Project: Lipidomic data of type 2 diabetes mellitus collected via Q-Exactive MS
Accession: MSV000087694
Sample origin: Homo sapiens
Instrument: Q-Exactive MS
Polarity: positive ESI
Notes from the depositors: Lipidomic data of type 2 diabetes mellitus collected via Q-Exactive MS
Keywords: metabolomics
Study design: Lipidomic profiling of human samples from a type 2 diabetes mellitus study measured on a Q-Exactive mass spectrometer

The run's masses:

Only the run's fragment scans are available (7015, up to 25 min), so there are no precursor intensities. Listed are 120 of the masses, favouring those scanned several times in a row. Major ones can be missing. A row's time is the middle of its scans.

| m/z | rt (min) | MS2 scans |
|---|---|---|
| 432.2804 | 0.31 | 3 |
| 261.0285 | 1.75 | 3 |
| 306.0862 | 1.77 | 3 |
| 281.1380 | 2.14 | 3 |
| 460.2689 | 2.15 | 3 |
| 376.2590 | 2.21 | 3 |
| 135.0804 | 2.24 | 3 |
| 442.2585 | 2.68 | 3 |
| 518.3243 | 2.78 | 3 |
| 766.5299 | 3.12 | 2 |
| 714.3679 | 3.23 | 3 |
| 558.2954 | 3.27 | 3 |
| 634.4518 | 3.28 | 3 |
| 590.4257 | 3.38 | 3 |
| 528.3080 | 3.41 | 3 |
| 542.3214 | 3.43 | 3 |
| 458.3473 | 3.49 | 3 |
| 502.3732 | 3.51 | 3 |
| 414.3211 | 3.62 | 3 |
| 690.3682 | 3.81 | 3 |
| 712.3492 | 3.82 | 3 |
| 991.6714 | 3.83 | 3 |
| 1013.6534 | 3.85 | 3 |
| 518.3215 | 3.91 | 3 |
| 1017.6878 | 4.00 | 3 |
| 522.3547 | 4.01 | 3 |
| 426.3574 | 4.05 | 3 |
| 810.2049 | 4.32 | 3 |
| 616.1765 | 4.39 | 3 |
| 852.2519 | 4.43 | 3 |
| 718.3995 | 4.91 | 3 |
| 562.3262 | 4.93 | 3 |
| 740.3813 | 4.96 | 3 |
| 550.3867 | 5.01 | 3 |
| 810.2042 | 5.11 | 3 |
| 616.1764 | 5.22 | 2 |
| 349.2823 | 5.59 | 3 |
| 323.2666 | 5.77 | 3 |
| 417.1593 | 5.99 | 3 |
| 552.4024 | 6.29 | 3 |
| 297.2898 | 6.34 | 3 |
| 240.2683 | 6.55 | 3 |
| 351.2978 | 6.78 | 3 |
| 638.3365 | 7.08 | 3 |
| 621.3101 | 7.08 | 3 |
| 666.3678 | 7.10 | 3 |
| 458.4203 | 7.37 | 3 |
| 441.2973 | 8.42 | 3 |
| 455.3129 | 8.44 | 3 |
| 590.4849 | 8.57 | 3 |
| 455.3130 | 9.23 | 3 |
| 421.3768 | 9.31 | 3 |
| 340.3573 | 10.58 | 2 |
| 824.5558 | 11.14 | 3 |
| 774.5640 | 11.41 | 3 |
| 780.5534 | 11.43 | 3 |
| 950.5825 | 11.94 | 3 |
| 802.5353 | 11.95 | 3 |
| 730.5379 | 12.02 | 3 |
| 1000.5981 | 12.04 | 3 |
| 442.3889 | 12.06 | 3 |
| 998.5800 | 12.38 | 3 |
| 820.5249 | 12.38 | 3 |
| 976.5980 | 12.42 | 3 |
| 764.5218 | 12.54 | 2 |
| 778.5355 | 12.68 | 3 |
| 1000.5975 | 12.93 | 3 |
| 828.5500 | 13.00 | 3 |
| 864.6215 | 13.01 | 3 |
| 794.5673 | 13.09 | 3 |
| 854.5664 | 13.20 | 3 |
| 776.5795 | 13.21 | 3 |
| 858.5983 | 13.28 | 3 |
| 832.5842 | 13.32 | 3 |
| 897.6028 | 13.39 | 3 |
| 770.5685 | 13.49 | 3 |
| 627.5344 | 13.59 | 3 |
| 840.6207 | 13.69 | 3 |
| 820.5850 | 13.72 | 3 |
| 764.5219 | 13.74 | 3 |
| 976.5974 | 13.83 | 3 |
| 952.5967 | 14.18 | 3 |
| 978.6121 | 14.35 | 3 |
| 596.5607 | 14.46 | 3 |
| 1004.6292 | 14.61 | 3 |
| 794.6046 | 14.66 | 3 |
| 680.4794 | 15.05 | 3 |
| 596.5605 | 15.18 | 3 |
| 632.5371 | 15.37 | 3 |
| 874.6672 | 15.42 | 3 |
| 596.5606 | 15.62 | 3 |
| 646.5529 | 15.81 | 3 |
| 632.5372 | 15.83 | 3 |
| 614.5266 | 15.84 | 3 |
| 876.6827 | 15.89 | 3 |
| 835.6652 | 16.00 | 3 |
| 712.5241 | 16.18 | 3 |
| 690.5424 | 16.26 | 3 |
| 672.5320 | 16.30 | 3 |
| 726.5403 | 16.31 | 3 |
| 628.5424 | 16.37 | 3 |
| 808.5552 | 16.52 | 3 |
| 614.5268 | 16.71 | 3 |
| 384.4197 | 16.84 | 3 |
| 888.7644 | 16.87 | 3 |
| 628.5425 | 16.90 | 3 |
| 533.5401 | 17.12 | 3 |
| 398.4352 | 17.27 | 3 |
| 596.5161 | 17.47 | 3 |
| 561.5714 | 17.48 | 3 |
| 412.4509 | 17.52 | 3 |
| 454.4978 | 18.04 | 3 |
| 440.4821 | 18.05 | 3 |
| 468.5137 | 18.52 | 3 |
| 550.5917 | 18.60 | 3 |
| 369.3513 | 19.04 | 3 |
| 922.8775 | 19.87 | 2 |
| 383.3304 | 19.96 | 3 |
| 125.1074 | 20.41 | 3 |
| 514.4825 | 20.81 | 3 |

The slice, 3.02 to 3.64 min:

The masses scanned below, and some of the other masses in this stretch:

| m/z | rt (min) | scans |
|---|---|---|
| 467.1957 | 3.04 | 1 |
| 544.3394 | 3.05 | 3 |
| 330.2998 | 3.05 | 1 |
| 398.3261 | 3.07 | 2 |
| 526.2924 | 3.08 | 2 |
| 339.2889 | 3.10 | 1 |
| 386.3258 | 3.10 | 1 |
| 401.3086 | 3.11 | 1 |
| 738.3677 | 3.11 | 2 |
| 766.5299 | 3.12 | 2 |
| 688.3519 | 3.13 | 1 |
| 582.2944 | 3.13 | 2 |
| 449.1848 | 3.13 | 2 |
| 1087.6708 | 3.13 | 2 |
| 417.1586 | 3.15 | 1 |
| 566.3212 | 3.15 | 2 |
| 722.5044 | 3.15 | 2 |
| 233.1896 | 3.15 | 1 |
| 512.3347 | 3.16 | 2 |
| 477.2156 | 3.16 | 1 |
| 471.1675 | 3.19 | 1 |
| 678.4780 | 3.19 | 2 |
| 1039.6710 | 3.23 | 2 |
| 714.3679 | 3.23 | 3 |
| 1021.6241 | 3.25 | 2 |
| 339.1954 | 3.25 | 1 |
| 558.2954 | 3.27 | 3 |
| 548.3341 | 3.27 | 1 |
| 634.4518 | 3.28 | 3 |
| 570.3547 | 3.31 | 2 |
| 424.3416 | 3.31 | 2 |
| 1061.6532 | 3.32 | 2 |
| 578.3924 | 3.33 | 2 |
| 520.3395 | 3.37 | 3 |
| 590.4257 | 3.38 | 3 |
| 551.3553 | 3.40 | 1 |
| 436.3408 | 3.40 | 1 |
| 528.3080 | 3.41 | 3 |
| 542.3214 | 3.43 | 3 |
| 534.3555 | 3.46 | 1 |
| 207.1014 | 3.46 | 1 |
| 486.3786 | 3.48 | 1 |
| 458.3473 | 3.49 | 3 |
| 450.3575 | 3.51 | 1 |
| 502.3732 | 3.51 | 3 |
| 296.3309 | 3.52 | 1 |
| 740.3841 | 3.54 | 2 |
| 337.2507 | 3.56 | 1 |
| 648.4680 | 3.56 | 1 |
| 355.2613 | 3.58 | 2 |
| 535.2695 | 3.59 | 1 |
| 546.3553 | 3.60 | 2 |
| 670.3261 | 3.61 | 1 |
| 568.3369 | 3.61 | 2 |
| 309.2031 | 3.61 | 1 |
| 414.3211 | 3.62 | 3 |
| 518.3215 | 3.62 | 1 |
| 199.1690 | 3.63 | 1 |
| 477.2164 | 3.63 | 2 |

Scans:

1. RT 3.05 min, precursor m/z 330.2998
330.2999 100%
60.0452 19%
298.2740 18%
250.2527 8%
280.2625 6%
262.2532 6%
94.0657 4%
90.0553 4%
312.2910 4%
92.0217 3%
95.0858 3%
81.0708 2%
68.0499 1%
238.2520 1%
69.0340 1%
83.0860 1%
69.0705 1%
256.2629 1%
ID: Ion C19H40NO3+, likely [M+H]+ of C19H39NO3; structure open.
Fragment ions: 330.2999 C19H40NO3+ precursor; 312.2910 C19H38NO2+ loss of H2O; 298.2740 C18H36NO2+ loss of CH4O; 262.2532 C18H32N+; 250.2527 C17H32N+; 95.0858 C7H11+; 94.0657 C6H8N+; 90.0553 C3H8NO2+; 83.0860 C6H11+; 81.0708 C6H9+; 69.0705 C5H9+; 69.0340 C4H5O+; 68.0499 C4H6N+; 60.0452 C2H6NO+

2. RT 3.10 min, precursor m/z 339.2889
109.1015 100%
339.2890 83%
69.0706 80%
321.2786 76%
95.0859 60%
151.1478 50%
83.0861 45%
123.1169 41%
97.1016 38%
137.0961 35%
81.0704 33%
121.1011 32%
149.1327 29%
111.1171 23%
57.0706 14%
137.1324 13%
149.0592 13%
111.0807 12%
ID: Composition C21H39O3+; not identified further.
Fragment ions: 339.2890 C21H39O3+ precursor; 321.2786 C21H37O2+ loss of H2O; 151.1478 C11H19+; 149.1327 C11H17+; 137.1324 C10H17+; 137.0961 C9H13O+; 123.1169 C9H15+; 121.1011 C9H13+; 111.1171 C8H15+; 111.0807 C7H11O+; 109.1015 C8H13+; 97.1016 C7H13+; 95.0859 C7H11+; 83.0861 C6H11+; 81.0704 C6H9+; 69.0706 C5H9+; 57.0706 C4H9+

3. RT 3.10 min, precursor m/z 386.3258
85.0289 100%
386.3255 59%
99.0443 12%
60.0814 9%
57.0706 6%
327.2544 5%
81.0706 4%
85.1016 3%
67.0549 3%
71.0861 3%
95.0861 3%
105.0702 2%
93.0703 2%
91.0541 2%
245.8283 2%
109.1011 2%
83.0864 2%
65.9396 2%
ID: CAR 15:0, C22H43NO4, [M+H]+; acylcarnitine by its class-specific fragments. Branching and the place of the chain on the backbone are not determined.
Fragment ions: 386.3255 C22H44NO4+ precursor; 327.2544 C19H35O4+ loss of C3H9N; 99.0443 C5H7O2+; 85.0289 C4H5O2+; 60.0814 C3H10N+; 57.0706 C4H9+

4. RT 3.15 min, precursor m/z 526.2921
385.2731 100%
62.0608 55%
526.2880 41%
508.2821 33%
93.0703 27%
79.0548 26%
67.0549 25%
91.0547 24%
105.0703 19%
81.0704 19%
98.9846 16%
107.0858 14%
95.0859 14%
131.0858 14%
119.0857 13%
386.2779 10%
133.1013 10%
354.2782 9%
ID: lysophosphatidylethanolamine; LPE 22:6; C27H44NO7P; [M+H]+. Double-bond position and branching are not determined.
Fragment ions: 526.2880 C27H45NO7P+ precursor; 508.2821 C27H43NO6P+ loss of H2O; 133.1013 C10H13+; 131.0858 C10H11+; 119.0857 C9H11+; 107.0858 C8H11+; 105.0703 C8H9+; 98.9846 H4O4P+; 95.0859 C7H11+; 93.0703 C7H9+; 91.0547 C7H7+; 81.0704 C6H9+; 79.0548 C6H7+; 67.0549 C5H7+; 62.0608 C2H8NO+

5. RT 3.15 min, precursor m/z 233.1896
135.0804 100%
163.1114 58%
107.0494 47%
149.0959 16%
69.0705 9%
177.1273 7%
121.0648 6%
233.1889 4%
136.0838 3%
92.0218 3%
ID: Composition C16H25O+; not identified further.
Fragment ions: 233.1889 C16H25O+ precursor; 177.1273 C12H17O+ loss of C4H8; 163.1114 C11H15O+ loss of C5H10; 149.0959 C10H13O+ loss of C6H12; 135.0804 C9H11O+ loss of C7H14; 121.0648 C8H9O+; 107.0494 C7H7O+; 69.0705 C5H9+

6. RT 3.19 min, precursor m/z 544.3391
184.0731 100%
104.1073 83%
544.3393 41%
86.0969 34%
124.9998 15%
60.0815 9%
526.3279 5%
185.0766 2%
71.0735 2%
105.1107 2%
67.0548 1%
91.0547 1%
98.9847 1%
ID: Lipid: LPC 20:4 (C28H50NO7P, [M+H]+).
Fragment ions: 544.3393 C28H51NO7P+ precursor; 184.0731 C5H15NO4P+; 124.9998 C2H6O4P+; 104.1073 C5H14NO+; 86.0969 C5H12N+; 60.0815 C3H10N+

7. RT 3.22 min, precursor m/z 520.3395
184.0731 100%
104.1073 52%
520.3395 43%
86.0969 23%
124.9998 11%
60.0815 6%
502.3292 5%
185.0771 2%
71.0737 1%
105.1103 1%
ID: Lipid: LPC 18:2 (C26H50NO7P, [M+H]+). Double-bond position and branching are not determined.
Fragment ions: 520.3395 C26H51NO7P+ precursor; 502.3292 C26H49NO6P+ loss of H2O; 184.0731 C5H15NO4P+; 124.9998 C2H6O4P+; 104.1073 C5H14NO+; 86.0969 C5H12N+; 60.0815 C3H10N+

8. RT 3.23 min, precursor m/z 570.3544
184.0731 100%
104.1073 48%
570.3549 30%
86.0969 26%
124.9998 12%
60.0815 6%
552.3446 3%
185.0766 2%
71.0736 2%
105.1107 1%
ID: lysophosphatidylcholine; LPC 22:5; C30H52NO7P; [M+H]+. The chain is known only by its carbons and double bonds.
Fragment ions: 570.3549 C30H53NO7P+ precursor; 184.0731 C5H15NO4P+; 124.9998 C2H6O4P+; 104.1073 C5H14NO+; 86.0969 C5H12N+; 60.0815 C3H10N+

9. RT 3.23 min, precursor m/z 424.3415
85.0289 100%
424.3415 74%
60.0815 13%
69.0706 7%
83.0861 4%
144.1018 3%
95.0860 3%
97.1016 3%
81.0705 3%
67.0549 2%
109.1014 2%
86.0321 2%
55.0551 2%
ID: Composition C25H46NO4+; not identified further. Likely class: Fatty Acyls.
Fragment ions: 424.3415 C25H46NO4+ precursor; 85.0289 C4H5O2+; 83.0861 C6H11+; 69.0706 C5H9+; 60.0815 C3H10N+

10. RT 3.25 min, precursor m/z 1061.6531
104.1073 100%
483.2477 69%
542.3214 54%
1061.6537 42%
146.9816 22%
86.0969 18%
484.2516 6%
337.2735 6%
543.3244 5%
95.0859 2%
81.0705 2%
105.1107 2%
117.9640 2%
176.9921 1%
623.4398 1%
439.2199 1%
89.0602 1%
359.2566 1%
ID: Composition C52H100N2NaO14P2+; not identified further. Likely class: Glycerophospholipids.
Fragment ions: 1061.6537 C52H100N2NaO14P2+ precursor; 337.2735 C21H37O3+; 146.9816 C2H5NaO4P+; 104.1073 C5H14NO+; 86.0969 C5H12N+

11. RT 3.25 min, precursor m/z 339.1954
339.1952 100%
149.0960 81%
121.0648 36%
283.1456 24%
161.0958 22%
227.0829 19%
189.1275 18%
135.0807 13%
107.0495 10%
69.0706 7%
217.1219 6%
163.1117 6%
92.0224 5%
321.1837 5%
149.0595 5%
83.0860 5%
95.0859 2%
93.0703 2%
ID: Composition C22H27O3+; not identified further.
Fragment ions: 339.1952 C22H27O3+ precursor; 217.1219 C14H17O2+; 189.1275 C13H17O+; 163.1117 C11H15O+; 161.0958 C11H13O+; 149.0960 C10H13O+; 149.0595 C9H9O2+; 135.0807 C9H11O+; 121.0648 C8H9O+; 107.0495 C7H7O+; 83.0860 C6H11+; 69.0706 C5H9+

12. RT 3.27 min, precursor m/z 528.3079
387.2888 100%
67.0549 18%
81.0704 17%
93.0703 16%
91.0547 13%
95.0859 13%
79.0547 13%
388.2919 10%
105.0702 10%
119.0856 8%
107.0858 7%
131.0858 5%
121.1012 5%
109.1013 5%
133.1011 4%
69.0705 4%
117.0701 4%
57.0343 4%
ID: Lipid: LPE 22:5 (C27H46NO7P, [M+H]+).
Fragment ions: 133.1011 C10H13+; 131.0858 C10H11+; 121.1012 C9H13+; 119.0856 C9H11+; 117.0701 C9H9+; 109.1013 C8H13+; 107.0858 C8H11+; 105.0702 C8H9+; 95.0859 C7H11+; 93.0703 C7H9+; 91.0547 C7H7+; 81.0704 C6H9+; 79.0547 C6H7+; 69.0705 C5H9+; 67.0549 C5H7+

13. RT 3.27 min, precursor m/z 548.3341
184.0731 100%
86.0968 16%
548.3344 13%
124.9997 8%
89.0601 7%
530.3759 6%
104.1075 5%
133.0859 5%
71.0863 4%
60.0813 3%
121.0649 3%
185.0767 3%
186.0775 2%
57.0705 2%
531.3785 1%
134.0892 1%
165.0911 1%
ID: Composition C27H51NO8P+; not identified further.
Fragment ions: 548.3344 C27H51NO8P+ precursor; 184.0731 C5H15NO4P+; 124.9997 C2H6O4P+; 104.1075 C5H14NO+; 86.0968 C5H12N+

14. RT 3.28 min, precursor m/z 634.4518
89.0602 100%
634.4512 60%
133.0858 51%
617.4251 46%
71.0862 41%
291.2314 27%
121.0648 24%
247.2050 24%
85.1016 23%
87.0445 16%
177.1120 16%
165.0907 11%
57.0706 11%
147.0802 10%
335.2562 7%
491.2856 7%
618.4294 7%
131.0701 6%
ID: Level 2: Nonoxynol-9 | C33H60O10 | [M+NH4]+ | CCCCCCCCCc1ccc(OCCOCCOCCOCCOCCOCCOCCOCCOCCO)cc1 No standard was run, so an isomer is possible. Class: Benzenoids > Phenol ethers.
Fragment ions: 634.4512 C33H64NO10+ precursor; 491.2856 C24H43O10+ (piece *c1ccc(OCCOCCOCCOCCOCCOCCOCCOCCOCCO)cc1); 177.1120 C8H17O4+ (piece *CCOCCOCCOCCO); 165.0907 C10H13O2+; 147.0802 C10H11O+; 133.0858 C6H13O3+ (piece *CCOCCOCCO); 131.0701 C6H11O3+; 121.0648 C8H9O+; 89.0602 C4H9O2+ (piece *CCOCCO); 87.0445 C4H7O2+; 85.1016 C6H13+ (piece *CCCCCC); 71.0862 C5H11+ (piece *CCCCC); 57.0706 C4H9+ (piece *CCCC)

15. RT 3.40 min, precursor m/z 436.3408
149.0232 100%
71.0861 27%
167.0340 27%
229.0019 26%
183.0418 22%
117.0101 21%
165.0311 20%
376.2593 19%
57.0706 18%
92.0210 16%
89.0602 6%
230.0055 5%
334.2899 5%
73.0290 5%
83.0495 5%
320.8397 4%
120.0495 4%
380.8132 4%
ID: Ion C26H46NO4+, likely [M+NH4]+ of C26H42O4; structure open. Likely class: Benzene and substituted derivatives.
Fragment ions: 167.0340 C8H7O4+; 149.0232 C8H5O3+; 83.0495 C5H7O+; 73.0290 C3H5O2+; 71.0861 C5H11+; 57.0706 C4H9+

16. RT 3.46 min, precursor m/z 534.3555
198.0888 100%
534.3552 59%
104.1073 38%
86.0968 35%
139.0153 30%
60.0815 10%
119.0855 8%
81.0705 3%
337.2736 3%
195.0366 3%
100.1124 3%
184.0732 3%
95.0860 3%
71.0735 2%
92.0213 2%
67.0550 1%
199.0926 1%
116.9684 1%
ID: Ion C27H53NO7P+, likely [M]+ of C27H53NO7P; structure open. Likely class: Glycerophospholipids.
Fragment ions: 534.3552 C27H53NO7P+ precursor; 198.0888 C6H17NO4P+; 139.0153 C3H8O4P+; 119.0855 C9H11+; 104.1073 C5H14NO+; 86.0968 C5H12N+; 60.0815 C3H10N+
Ranked candidates for C27H53NO7P [M]+: CCCCCC=CCC=CCCCCCCCC(=O)OCC(O)COP(=O)(OC)OCC[N+](C)(C)C (in silico) (0.16); CCCCCC=CCC=CCCCCCCCC(=O)OC(CO)COP(=O)(OC)OCC[N+](C)(C)C (in silico) (0.04); none of these (0.80)

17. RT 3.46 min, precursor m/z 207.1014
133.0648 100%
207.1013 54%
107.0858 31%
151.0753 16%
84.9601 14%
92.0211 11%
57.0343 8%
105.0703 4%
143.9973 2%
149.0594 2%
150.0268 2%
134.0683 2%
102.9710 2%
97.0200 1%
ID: Composition C12H15O3+; not identified further.
Fragment ions: 207.1013 C12H15O3+ precursor; 151.0753 C9H11O2+ loss of C3H4O; 133.0648 C9H9O+ loss of C3H6O2; 107.0858 C8H11+; 57.0343 C3H5O+

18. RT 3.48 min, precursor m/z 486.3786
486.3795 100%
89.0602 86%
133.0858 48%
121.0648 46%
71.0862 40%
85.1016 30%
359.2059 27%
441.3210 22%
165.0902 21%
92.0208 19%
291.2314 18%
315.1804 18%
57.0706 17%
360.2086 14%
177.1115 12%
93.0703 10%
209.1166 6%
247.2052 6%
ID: Ion C27H52NO6+, likely [M+NH4]+ of C27H48O6; structure open.
Fragment ions: 486.3795 C27H52NO6+ precursor; 441.3210 C25H45O6+ loss of C2H7N; 315.1804 C16H27O6+; 121.0648 C8H9O+; 93.0703 C7H9+; 85.1016 C6H13+; 71.0862 C5H11+; 57.0706 C4H9+

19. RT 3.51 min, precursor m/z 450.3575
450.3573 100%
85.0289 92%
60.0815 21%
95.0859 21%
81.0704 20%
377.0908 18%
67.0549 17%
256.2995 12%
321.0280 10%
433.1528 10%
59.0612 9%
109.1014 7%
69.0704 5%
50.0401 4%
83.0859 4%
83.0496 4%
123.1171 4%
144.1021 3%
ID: Composition C27H48NO4+; not identified further. Likely class: Fatty Acyls.
Fragment ions: 450.3573 C27H48NO4+ precursor; 109.1014 C8H13+; 95.0859 C7H11+; 85.0289 C4H5O2+; 83.0859 C6H11+; 83.0496 C5H7O+; 81.0704 C6H9+; 69.0704 C5H9+; 67.0549 C5H7+; 60.0815 C3H10N+

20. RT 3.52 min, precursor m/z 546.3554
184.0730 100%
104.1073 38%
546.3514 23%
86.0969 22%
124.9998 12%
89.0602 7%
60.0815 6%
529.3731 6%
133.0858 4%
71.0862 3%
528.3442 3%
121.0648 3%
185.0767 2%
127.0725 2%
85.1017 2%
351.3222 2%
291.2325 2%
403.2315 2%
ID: Fragments are those of a lysophosphatidylcholine. Mass fits LPC 20:3, C28H52NO7P, as [M+H]+. The chain is known only by its carbons and double bonds.
Fragment ions: 546.3514 C28H53NO7P+ precursor; 184.0730 C5H15NO4P+; 124.9998 C2H6O4P+; 104.1073 C5H14NO+; 86.0969 C5H12N+; 60.0815 C3H10N+

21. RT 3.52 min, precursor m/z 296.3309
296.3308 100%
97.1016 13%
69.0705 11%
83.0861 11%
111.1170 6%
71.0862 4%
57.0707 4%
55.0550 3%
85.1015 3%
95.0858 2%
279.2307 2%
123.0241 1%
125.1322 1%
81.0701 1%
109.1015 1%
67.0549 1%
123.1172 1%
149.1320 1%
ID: Composition C20H42N+; not identified further.
Fragment ions: 296.3308 C20H42N+ precursor; 125.1322 C9H17+; 123.1172 C9H15+; 111.1170 C8H15+; 109.1015 C8H13+; 97.1016 C7H13+; 95.0858 C7H11+; 85.1015 C6H13+; 83.0861 C6H11+; 81.0701 C6H9+; 71.0862 C5H11+; 69.0705 C5H9+; 67.0549 C5H7+; 57.0707 C4H9+; 55.0550 C4H7+

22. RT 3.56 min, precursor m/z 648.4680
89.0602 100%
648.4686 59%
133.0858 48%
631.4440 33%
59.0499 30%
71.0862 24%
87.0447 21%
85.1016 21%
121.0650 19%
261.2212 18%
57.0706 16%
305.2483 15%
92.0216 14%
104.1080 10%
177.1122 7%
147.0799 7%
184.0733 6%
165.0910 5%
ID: Composition C34H66NO10+; not identified further. Likely class: Phenol ethers.
Fragment ions: 648.4686 C34H66NO10+ precursor; 631.4440 C34H63O10+ loss of NH3; 305.2483 C20H33O2+; 261.2212 C18H29O+; 165.0910 C10H13O2+; 147.0799 C10H11O+; 121.0650 C8H9O+; 87.0447 C4H7O2+; 85.1016 C6H13+; 71.0862 C5H11+; 59.0499 C3H7O+; 57.0706 C4H9+

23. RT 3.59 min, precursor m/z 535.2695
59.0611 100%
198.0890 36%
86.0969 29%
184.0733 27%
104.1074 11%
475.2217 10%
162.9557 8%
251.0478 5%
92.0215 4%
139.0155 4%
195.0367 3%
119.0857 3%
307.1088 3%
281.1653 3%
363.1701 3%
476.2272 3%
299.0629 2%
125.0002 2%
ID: Small ions: 104.1074 C5H14NO+, 86.0969 C5H12N+. Formula: undetermined. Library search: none.

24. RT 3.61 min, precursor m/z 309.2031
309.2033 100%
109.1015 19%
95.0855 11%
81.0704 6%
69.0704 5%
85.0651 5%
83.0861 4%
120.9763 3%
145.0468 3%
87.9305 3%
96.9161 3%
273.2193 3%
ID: Ion C16H30NaO4+, likely [M+Na]+ of C16H30O4; structure open.
Fragment ions: 309.2033 C16H30NaO4+ precursor; 145.0468 C4H10NaO4+; 109.1015 C8H13+; 95.0855 C7H11+; 85.0651 C5H9O+; 83.0861 C6H11+; 81.0704 C6H9+; 69.0704 C5H9+

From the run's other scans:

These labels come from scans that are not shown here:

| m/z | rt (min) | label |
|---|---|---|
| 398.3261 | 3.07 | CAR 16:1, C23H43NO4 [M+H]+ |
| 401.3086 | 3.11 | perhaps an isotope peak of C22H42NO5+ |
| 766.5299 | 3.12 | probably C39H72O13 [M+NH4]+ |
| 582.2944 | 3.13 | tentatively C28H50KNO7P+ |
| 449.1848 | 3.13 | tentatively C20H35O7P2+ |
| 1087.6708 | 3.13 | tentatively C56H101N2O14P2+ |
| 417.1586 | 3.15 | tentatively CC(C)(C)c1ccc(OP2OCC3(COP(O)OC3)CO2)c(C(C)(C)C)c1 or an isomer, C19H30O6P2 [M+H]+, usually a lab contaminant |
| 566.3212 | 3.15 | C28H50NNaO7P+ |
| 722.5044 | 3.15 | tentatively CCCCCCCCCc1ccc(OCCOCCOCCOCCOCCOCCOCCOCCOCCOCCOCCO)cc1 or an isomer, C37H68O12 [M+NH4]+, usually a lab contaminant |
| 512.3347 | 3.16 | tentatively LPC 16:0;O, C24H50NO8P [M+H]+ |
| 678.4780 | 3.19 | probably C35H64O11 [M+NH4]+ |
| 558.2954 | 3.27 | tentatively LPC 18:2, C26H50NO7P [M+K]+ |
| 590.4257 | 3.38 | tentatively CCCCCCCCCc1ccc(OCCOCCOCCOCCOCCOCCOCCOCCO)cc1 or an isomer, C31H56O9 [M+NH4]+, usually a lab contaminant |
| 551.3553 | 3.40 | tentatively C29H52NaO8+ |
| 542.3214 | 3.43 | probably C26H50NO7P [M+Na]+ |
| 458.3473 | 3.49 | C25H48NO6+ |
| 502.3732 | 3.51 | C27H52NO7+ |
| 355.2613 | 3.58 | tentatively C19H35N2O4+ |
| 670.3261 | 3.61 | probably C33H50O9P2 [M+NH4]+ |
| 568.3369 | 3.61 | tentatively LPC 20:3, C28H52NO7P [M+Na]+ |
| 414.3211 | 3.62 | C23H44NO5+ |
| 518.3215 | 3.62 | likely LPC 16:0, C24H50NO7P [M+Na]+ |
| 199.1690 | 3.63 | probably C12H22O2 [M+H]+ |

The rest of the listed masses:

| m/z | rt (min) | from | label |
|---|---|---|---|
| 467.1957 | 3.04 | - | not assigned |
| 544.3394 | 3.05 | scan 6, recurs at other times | LPC 20:4, C28H50NO7P [M+H]+ (perhaps background, or a peak's tail) |
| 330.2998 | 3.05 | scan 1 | probably C19H39NO3 [M+H]+ |
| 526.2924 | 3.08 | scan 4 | LPE 22:6, C27H44NO7P [M+H]+ |
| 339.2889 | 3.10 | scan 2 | C21H39O3+ |
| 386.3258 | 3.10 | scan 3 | CAR 15:0, C22H43NO4 [M+H]+ |
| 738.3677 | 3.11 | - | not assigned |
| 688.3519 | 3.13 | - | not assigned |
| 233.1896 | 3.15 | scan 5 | C16H25O+ |
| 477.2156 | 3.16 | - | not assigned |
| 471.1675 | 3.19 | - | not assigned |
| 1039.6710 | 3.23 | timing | probably [2M+H]+ of the molecule that gives 558.2954 (tentatively LPC 18:2) |
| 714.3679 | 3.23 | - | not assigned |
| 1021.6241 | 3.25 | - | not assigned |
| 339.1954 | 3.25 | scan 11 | C22H27O3+ |
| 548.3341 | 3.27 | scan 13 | C27H51NO8P+ |
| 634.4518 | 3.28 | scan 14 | putatively Nonoxynol-9, C33H60O10 [M+NH4]+, usually a lab contaminant |
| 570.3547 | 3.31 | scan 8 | LPC 22:5, C30H52NO7P [M+H]+ |
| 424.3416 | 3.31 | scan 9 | C25H46NO4+ |
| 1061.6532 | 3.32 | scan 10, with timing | probably [2M+Na]+ of the molecule that gives 558.2954 (tentatively LPC 18:2) |
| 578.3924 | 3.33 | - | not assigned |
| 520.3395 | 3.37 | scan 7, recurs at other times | LPC 18:2, C26H50NO7P [M+H]+ (perhaps background, or a peak's tail) |
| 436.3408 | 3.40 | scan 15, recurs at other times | probably C26H42O4 [M+NH4]+ (perhaps background, or a peak's tail) |
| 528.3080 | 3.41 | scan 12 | LPE 22:5, C27H46NO7P [M+H]+ |
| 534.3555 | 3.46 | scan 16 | probably C27H53NO7P [M]+ |
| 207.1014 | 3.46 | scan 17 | C12H15O3+ |
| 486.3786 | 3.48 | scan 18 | probably C27H48O6 [M+NH4]+ |
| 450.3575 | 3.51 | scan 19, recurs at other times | C27H48NO4+ (perhaps background, or a peak's tail) |
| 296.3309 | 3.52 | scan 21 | C20H42N+ |
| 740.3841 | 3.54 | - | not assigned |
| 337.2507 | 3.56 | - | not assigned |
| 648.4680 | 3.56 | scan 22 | C34H66NO10+ |
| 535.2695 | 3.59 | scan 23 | not assigned |
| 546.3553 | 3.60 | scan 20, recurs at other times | LPC 20:3, C28H52NO7P [M+H]+ (perhaps background, or a peak's tail) |
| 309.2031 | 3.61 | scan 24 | probably C16H30O4 [M+Na]+ |
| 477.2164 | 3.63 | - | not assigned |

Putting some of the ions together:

- At 3.27 min, 3 masses probably come from one molecule, tentatively LPC 18:2 (C26H50NO7P): 558.2954 [M+K]+, 1039.6710 [2M+H]+ and 1061.6532 [2M+Na]+.